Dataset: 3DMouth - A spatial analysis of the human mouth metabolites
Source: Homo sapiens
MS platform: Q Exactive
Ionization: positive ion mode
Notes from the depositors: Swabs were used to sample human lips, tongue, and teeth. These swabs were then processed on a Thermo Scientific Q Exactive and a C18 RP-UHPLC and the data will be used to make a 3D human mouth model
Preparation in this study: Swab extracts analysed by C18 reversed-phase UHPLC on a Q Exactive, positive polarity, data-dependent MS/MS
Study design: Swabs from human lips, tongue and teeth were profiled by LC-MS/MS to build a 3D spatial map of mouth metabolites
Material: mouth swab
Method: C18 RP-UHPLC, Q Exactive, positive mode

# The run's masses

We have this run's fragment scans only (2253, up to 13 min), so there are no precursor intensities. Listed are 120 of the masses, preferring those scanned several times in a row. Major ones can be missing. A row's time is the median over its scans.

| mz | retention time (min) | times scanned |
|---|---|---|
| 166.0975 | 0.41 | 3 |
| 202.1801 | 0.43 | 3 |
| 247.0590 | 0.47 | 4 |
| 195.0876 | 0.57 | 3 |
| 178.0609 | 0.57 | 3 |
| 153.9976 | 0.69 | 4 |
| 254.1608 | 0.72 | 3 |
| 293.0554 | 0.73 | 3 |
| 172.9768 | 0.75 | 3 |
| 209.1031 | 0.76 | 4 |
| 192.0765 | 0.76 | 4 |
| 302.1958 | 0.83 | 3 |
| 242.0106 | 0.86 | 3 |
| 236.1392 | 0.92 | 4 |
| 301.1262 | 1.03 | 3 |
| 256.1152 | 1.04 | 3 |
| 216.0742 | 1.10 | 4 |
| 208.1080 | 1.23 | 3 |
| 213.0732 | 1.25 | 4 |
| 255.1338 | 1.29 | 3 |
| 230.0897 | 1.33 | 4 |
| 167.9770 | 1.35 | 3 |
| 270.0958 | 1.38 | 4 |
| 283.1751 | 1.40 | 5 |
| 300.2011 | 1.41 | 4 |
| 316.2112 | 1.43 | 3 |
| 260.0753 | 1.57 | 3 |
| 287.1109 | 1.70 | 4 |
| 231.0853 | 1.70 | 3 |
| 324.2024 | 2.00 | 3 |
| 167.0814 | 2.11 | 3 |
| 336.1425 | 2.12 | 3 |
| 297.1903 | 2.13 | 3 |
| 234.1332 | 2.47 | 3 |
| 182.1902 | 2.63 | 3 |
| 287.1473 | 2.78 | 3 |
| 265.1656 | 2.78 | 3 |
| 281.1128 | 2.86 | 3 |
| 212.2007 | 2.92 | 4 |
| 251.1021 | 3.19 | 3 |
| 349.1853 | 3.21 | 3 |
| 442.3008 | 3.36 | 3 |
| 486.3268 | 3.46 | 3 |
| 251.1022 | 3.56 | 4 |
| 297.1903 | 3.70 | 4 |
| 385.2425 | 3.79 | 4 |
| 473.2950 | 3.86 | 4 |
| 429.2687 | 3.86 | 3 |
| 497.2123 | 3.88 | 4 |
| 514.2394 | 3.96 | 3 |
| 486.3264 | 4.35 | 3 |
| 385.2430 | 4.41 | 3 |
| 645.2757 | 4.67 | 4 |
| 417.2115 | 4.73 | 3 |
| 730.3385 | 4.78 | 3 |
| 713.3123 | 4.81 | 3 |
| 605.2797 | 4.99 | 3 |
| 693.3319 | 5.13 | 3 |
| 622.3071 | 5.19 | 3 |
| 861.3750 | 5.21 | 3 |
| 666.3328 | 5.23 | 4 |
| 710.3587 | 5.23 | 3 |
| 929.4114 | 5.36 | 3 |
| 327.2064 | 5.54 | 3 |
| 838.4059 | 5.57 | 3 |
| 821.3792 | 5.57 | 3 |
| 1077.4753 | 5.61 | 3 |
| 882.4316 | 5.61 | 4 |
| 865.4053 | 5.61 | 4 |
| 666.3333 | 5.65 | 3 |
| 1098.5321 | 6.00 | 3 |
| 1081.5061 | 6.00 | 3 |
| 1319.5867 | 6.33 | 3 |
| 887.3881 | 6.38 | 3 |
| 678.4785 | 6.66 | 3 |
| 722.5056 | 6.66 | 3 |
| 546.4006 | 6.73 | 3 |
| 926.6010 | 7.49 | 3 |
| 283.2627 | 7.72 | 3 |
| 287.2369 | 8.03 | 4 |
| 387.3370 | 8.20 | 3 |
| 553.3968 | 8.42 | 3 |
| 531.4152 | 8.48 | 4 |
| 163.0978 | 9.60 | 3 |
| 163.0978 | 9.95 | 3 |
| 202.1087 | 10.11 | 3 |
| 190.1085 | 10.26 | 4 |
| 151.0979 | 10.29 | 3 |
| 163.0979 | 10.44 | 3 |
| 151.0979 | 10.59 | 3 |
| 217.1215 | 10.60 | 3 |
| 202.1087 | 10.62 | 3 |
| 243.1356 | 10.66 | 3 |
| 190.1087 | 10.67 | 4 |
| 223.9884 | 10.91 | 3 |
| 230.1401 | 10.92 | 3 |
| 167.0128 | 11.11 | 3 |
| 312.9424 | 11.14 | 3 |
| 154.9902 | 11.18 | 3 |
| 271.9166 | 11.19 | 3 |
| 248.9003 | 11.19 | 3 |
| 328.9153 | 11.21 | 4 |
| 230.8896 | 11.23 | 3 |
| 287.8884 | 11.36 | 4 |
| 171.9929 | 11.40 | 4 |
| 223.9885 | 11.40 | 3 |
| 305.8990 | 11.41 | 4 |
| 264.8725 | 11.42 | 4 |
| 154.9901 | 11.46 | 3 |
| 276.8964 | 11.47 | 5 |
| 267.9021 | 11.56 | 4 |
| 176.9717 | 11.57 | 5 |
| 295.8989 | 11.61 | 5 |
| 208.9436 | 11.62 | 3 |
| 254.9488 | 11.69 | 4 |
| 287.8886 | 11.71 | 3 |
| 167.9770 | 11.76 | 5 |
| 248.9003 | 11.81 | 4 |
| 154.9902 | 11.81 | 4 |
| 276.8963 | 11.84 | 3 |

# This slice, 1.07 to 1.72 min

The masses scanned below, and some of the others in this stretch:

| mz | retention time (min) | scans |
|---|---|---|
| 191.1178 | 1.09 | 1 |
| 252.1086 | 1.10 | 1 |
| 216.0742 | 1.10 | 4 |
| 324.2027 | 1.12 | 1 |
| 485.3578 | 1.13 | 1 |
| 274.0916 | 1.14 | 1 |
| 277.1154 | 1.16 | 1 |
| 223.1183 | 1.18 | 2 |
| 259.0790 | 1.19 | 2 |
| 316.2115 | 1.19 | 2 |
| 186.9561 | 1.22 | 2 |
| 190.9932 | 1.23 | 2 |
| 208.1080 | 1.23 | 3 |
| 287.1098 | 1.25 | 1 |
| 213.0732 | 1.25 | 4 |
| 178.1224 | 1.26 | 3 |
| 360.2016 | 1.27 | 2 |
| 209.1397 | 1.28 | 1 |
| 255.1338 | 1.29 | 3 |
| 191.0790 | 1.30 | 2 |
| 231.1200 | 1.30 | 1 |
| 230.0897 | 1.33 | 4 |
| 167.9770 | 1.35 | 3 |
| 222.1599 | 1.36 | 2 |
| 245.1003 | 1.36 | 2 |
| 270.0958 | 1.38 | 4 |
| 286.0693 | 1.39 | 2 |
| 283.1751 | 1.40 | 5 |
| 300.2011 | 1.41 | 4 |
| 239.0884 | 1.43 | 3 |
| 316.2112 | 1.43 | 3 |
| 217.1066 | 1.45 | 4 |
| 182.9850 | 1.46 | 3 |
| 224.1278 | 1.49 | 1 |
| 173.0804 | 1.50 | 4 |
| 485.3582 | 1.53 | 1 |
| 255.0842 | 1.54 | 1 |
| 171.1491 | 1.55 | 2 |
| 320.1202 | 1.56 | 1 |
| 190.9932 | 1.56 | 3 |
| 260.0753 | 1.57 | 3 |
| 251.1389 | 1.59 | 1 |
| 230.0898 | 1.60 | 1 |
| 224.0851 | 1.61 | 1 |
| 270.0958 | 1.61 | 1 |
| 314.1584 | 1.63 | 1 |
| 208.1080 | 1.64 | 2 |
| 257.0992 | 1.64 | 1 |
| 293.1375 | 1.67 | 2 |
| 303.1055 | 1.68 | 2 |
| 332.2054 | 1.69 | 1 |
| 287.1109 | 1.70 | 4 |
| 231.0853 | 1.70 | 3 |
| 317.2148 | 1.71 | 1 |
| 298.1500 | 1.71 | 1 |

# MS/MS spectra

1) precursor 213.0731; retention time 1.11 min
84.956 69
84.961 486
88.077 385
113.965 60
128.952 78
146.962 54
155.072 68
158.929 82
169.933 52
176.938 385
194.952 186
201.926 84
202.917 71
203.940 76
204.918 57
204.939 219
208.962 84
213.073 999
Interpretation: Best ion formula, uncertain: C8H14NaO5+. A better scan would help confirm this. Much of the strong signal is not assigned to this ion.

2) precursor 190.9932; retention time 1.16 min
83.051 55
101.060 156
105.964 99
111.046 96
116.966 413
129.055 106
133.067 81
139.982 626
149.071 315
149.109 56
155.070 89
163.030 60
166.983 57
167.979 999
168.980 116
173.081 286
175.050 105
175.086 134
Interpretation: Reads as inorganic or metal-containing ion. A better scan would help confirm this.

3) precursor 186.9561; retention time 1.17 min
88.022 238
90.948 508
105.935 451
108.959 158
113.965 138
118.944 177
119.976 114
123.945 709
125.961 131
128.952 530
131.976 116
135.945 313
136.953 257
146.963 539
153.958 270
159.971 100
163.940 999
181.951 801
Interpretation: Reads as inorganic or metal-containing ion.

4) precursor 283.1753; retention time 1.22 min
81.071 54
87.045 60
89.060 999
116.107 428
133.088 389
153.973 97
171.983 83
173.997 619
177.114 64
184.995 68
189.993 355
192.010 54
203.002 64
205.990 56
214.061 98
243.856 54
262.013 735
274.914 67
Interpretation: [M+H]+ of C12H26O7; best candidate, uncertain: Hexaethylene glycol, OCCOCCOCCOCCOCCOCCO. Much of the strong signal is not assigned to this ion.

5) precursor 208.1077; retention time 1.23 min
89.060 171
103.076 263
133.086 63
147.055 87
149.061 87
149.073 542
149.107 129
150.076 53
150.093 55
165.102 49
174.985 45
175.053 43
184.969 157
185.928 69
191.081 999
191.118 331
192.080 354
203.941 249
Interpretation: Best ion formula, uncertain: C10H14N3O2+.
Peak formulas, by exact mass:
- m/z 191.081 C10H11N2O2+ (NH3 lost)
- m/z 165.102 C9H13N2O+ (HNCO lost)
- m/z 149.107 C9H13N2+ (CHNO2 lost)
- m/z 149.073 C8H9N2O+ (C2H5NO lost)
- m/z 149.061 C9H9O2+ (CH5N3 lost)
- m/z 147.055 C8H7N2O+ (C2H7NO lost)
- m/z 103.076 C5H11O2+

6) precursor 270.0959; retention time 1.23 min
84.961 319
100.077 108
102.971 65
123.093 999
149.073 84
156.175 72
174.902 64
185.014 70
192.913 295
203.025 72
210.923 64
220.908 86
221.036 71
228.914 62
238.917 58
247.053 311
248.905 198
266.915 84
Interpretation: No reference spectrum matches. No confident formula. By mass alone: 123.093 C7H11N2+.

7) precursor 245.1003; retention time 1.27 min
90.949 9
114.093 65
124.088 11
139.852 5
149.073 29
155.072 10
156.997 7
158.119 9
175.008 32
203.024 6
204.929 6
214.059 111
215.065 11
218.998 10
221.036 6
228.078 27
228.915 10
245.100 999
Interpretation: Best ion formula, uncertain: C10H14N4NaO2+.
Peak formulas, by exact mass:
- m/z 245.100 precursor
- m/z 214.059 C9H9N3NaO2+ (CH5N lost)
- m/z 114.093 C6H12NO+

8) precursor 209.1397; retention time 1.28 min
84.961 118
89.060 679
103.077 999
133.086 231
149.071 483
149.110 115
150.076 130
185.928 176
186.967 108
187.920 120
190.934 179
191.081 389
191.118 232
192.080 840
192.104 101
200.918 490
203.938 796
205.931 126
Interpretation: Tentatively COCCOCCOCCOCCO or a related isomer (C9H20O5, [M+H]+). Much of the strong signal is not assigned to this ion.

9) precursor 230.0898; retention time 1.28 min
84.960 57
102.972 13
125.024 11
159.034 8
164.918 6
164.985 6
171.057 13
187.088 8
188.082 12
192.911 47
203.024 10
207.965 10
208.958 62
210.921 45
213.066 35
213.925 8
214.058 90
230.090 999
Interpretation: Ion formula C10H13N3NaO2+; adduct and structure open. Another ion of the same compound would help confirm this.

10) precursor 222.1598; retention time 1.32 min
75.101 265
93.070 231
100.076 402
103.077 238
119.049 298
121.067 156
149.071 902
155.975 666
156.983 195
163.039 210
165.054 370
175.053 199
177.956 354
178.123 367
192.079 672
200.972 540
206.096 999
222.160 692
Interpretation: Likely formula C12H19N3O ([M+H]+, ion C12H20N3O+). Much of the strong signal is not assigned to this ion.

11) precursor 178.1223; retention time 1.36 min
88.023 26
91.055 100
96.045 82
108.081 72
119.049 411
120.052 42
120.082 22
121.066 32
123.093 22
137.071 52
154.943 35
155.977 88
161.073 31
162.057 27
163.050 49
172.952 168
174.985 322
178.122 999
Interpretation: Ion formula C11H16NO+; adduct and structure open.

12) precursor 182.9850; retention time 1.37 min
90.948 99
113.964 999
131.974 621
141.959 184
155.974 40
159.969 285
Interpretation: Reads as inorganic or metal-containing ion.

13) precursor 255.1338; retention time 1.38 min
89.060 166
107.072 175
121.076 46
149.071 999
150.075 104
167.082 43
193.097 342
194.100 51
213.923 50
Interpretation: Tentatively Cc1ccc(NC(=O)OCCOCCO)cc1N or a related isomer (C12H18N2O4, [M+H]+). Class: Benzene and substituted derivatives.
Ranked candidates for C12H18N2O4 [M+H]+:
- 39% Cc1ccc(NC(=O)OCCOCCO)cc1N
- 21% Cc1ccc(N)cc1NC(=O)OCCOCCO
- 15% Cc1c(N)cccc1NC(=O)OCCOCCO
- 25% none of these
Peak formulas, by exact mass:
- m/z 193.097 C10H13N2O2+ (C2H6O2 lost)
- m/z 167.082 C8H11N2O2+ (C4H8O2 lost)
- m/z 149.071 C8H9N2O+
- m/z 121.076 C7H9N2+
- m/z 107.072 C4H11O3+
- m/z 89.060 C4H9O2+

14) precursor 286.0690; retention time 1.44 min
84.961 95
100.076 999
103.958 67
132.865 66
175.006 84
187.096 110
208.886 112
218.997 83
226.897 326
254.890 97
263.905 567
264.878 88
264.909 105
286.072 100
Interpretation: Reads as inorganic or metal-containing ion. A better scan would help confirm this.

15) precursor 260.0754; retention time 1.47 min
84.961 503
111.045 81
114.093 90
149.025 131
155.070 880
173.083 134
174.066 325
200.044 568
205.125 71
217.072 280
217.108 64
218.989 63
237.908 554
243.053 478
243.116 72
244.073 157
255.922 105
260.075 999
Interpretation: Likely formula C9H11N5O3 ([M+Na]+, ion C9H11N5NaO3+).

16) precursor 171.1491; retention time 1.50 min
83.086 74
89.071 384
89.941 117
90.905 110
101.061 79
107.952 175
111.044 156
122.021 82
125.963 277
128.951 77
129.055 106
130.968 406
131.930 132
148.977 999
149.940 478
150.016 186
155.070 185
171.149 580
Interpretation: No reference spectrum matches. No confident formula. By mass alone: 89.071 C3H9N2O+, 83.086 C6H11+.

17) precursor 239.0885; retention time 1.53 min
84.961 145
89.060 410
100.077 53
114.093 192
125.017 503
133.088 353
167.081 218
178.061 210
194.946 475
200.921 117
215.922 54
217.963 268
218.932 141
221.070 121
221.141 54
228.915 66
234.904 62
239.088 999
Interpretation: Best ion formula, uncertain: C10H16NaO5+. Another ion of the same compound would help confirm this. Much of the strong signal is not assigned to this ion.

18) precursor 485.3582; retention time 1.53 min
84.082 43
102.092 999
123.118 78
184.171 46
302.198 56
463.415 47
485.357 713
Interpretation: Likely CC1(C)CC(OC(=O)CCC(=O)OC2CC(C)(C)N(CCO)C(C)(C)C2)CC(C)(C)N1CCO (C26H48N2O6, [M+H]+).
Ranked candidates for C26H48N2O6 [M+H]+:
- 71% CC1(C)CC(OC(=O)CCC(=O)OC2CC(C)(C)N(CCO)C(C)(C)C2)CC(C)(C)N1CCO
- 4% CCON1C(C)(C)CC(OC(=O)CCC(=O)OC2CC(C)(C)N(OCC)C(C)(C)C2)CC1(C)C
- 25% none of these
Peak formulas, by exact mass:
- m/z 485.357 precursor
- m/z 302.198 C15H28NO5+ (piece *OC(=O)CCC(=O)OC1CC(C)(C)N(CCO)C(C)(C)C1)
- m/z 184.171 C11H22NO+ (piece *C1CC(C)(C)N(CCO)C(C)(C)C1)
- m/z 123.118 C9H15+
- m/z 102.092 C5H12NO+
- m/z 84.082 C5H10N+ tetrahydropyridinium (piperidine type)

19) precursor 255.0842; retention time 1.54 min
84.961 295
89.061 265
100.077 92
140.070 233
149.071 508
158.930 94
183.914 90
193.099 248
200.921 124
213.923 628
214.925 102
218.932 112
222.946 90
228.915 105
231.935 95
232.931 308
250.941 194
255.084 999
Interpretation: Best ion formula, uncertain: C10H16NaO6+. Another ion of the same compound would help confirm this. Much of the strong signal is not assigned to this ion.

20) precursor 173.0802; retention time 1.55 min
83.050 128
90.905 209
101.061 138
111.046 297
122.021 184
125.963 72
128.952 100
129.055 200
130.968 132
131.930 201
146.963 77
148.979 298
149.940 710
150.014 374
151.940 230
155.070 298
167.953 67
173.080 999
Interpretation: Ion formula C8H13O4+; adduct and structure open. Much of the strong signal is not assigned to this ion.

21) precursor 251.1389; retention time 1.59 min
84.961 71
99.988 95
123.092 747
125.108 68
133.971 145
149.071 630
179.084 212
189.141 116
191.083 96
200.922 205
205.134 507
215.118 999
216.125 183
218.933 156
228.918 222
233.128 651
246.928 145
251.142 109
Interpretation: Likely formula C13H18N2O3 ([M+H]+, ion C13H19N2O3+).
Peak formulas, by exact mass:
- m/z 251.142 precursor
- m/z 233.128 C13H17N2O2+ (H2O lost)
- m/z 215.118 C13H15N2O+ (2 H2O lost)
- m/z 205.134 C12H17N2O+ (CH2O2 lost)
- m/z 191.083 C10H11N2O2+ (C3H8O lost)
- m/z 149.071 C8H9N2O+
- m/z 125.108 C7H13N2+
- m/z 123.092 C7H11N2+

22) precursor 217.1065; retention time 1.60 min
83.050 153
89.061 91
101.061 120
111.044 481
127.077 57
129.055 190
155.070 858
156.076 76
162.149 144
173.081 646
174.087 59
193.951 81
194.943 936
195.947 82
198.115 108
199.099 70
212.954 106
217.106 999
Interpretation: Ion formula C10H17O5+; adduct and structure open. A better scan would help confirm this.
Peak formulas, by exact mass:
- m/z 217.106 precursor
- m/z 173.081 C8H13O4+ (C2H4O lost)
- m/z 129.055 C6H9O3+ (C4H8O2 lost)
- m/z 127.077 C7H11O2+ (C3H6O3 lost)
- m/z 111.044 C6H7O2+
- m/z 101.061 C5H9O2+
- m/z 89.061 C4H9O2+
- m/z 83.050 C5H7O+

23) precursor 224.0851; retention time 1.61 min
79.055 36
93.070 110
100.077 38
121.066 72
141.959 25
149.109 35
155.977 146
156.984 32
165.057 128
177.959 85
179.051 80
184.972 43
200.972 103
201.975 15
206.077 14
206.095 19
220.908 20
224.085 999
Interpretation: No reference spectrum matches. No confident formula. By mass alone: 93.070 C7H9+, 79.055 C6H7+.

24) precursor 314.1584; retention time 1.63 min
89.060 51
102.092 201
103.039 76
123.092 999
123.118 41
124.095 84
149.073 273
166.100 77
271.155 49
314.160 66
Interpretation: Best ion formula, uncertain: C15H24NO6+. The call may need more than this one scan. Much of the strong signal is not assigned to this ion.

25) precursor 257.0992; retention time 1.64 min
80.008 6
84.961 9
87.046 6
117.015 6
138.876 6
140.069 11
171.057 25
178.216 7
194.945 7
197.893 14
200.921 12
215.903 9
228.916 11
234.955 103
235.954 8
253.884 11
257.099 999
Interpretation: Best ion formula, uncertain: C10H18NaO6+. Another ion of the same compound would help confirm this.

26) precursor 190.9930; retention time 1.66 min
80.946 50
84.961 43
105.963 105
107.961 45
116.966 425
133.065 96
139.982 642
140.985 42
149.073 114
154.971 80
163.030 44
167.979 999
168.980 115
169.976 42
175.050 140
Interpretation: Reads as inorganic or metal-containing ion.

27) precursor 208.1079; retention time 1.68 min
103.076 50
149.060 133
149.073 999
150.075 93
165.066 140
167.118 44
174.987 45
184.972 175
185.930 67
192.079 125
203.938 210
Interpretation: Likely formula C10H13N3O2 ([M+H]+, ion C10H14N3O2+).
Peak formulas, by exact mass:
- m/z 165.066 C8H9N2O2+ (C2H5N lost)
- m/z 149.073 C8H9N2O+ (C2H5NO lost)
- m/z 149.060 C9H9O2+ (CH5N3 lost)
- m/z 103.076 C5H11O2+

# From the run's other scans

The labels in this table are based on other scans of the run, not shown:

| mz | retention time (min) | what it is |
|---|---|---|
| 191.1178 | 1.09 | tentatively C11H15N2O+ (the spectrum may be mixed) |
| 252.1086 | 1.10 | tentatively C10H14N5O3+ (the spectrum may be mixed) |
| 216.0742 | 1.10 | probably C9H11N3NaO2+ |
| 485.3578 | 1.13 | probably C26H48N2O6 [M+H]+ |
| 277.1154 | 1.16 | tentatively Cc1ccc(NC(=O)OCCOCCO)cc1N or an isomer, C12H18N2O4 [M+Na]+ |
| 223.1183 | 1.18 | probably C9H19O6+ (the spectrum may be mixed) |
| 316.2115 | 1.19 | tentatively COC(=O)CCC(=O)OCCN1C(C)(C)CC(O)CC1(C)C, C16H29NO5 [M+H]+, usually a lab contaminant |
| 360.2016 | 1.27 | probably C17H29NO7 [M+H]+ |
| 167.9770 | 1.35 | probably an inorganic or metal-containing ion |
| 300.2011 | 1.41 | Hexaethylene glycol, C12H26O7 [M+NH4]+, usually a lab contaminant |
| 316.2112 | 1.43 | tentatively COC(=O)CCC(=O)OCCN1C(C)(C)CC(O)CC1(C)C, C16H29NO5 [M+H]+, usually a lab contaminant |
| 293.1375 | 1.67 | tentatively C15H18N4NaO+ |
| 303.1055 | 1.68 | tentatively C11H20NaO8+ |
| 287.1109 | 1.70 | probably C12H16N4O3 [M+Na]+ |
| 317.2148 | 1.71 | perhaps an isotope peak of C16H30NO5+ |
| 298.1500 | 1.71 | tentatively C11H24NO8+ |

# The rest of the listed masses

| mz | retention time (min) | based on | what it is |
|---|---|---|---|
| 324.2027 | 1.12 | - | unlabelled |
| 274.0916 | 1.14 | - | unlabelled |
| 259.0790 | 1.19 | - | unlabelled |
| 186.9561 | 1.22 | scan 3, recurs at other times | probably an inorganic or metal-containing ion (perhaps background, or a peak's tail) |
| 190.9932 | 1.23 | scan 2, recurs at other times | probably an inorganic or metal-containing ion (perhaps background, or a peak's tail) |
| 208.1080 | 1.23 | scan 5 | tentatively C10H14N3O2+ |
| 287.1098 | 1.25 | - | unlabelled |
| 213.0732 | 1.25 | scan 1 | tentatively C8H14NaO5+ (the spectrum may be mixed) |
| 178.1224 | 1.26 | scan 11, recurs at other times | probably C11H16NO+ (perhaps background, or a peak's tail) |
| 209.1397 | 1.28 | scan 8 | tentatively COCCOCCOCCOCCO or an isomer, C9H20O5 [M+H]+ (the spectrum may be mixed), usually a lab contaminant |
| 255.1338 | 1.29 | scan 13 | tentatively Cc1ccc(NC(=O)OCCOCCO)cc1N or an isomer, C12H18N2O4 [M+H]+ |
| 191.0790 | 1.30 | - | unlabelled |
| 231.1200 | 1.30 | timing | probably [M+Na]+ of the molecule that gives 209.1397 (tentatively COCCOCCOCCOCCO or an isomer), usually a lab contaminant |
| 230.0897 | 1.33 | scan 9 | probably C10H13N3NaO2+ |
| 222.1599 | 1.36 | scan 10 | probably C12H19N3O [M+H]+ (the spectrum may be mixed) |
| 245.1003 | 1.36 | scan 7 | tentatively C10H14N4NaO2+ |
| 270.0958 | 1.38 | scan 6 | unlabelled |
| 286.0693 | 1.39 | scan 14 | probably an inorganic or metal-containing ion |
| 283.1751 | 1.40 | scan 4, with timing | probably [M+H]+ of the molecule that gives 300.2011 (Hexaethylene glycol), usually a lab contaminant |
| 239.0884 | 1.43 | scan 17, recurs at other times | tentatively C10H16NaO5+ (the spectrum may be mixed) (perhaps background, or a peak's tail) |
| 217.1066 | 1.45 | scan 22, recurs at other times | probably C10H17O5+ (perhaps background, or a peak's tail) |
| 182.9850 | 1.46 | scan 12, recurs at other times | probably an inorganic or metal-containing ion (perhaps background, or a peak's tail) |
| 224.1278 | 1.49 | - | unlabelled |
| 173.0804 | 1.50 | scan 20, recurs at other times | probably C8H13O4+ (the spectrum may be mixed) (perhaps background, or a peak's tail) |
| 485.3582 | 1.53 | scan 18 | likely CC1(C)CC(OC(=O)CCC(=O)OC2CC(C)(C)N(CCO)C(C)(C)C2)CC(C)(C)N1CCO, C26H48N2O6 [M+H]+, usually a lab contaminant |
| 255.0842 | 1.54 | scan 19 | tentatively C10H16NaO6+ (the spectrum may be mixed) |
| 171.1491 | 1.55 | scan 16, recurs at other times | unlabelled (perhaps background, or a peak's tail) |
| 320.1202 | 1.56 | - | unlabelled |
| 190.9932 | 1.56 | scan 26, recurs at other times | probably an inorganic or metal-containing ion (perhaps background, or a peak's tail) |
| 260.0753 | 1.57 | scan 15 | probably C9H11N5O3 [M+Na]+ |
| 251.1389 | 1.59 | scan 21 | probably C13H18N2O3 [M+H]+ |
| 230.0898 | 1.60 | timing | probably [M+Na]+ of the molecule that gives 208.1080 (C10H13N3O2) |
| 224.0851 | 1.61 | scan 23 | unlabelled |
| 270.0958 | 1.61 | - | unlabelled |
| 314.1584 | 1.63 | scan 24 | tentatively C15H24NO6+ (the spectrum may be mixed) |
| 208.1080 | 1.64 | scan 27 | probably C10H13N3O2 [M+H]+ |
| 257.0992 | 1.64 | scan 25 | tentatively C10H18NaO6+ |
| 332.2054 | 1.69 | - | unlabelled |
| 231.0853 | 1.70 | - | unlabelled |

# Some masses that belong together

- At 1.28 min, 2 masses probably come from one molecule, tentatively COCCOCCOCCOCCO or an isomer (C9H20O5), usually a lab contaminant: 209.1397 [M+H]+ and 231.1200 [M+Na]+.
- At 1.41 min, 2 masses probably come from one molecule, Hexaethylene glycol (C12H26O7), usually a lab contaminant: 300.2011 [M+NH4]+ and 283.1751 [M+H]+.
- At 1.64 min, 2 masses probably come from one molecule, C10H13N3O2: 208.1080 [M+H]+ and 230.0898 [M+Na]+.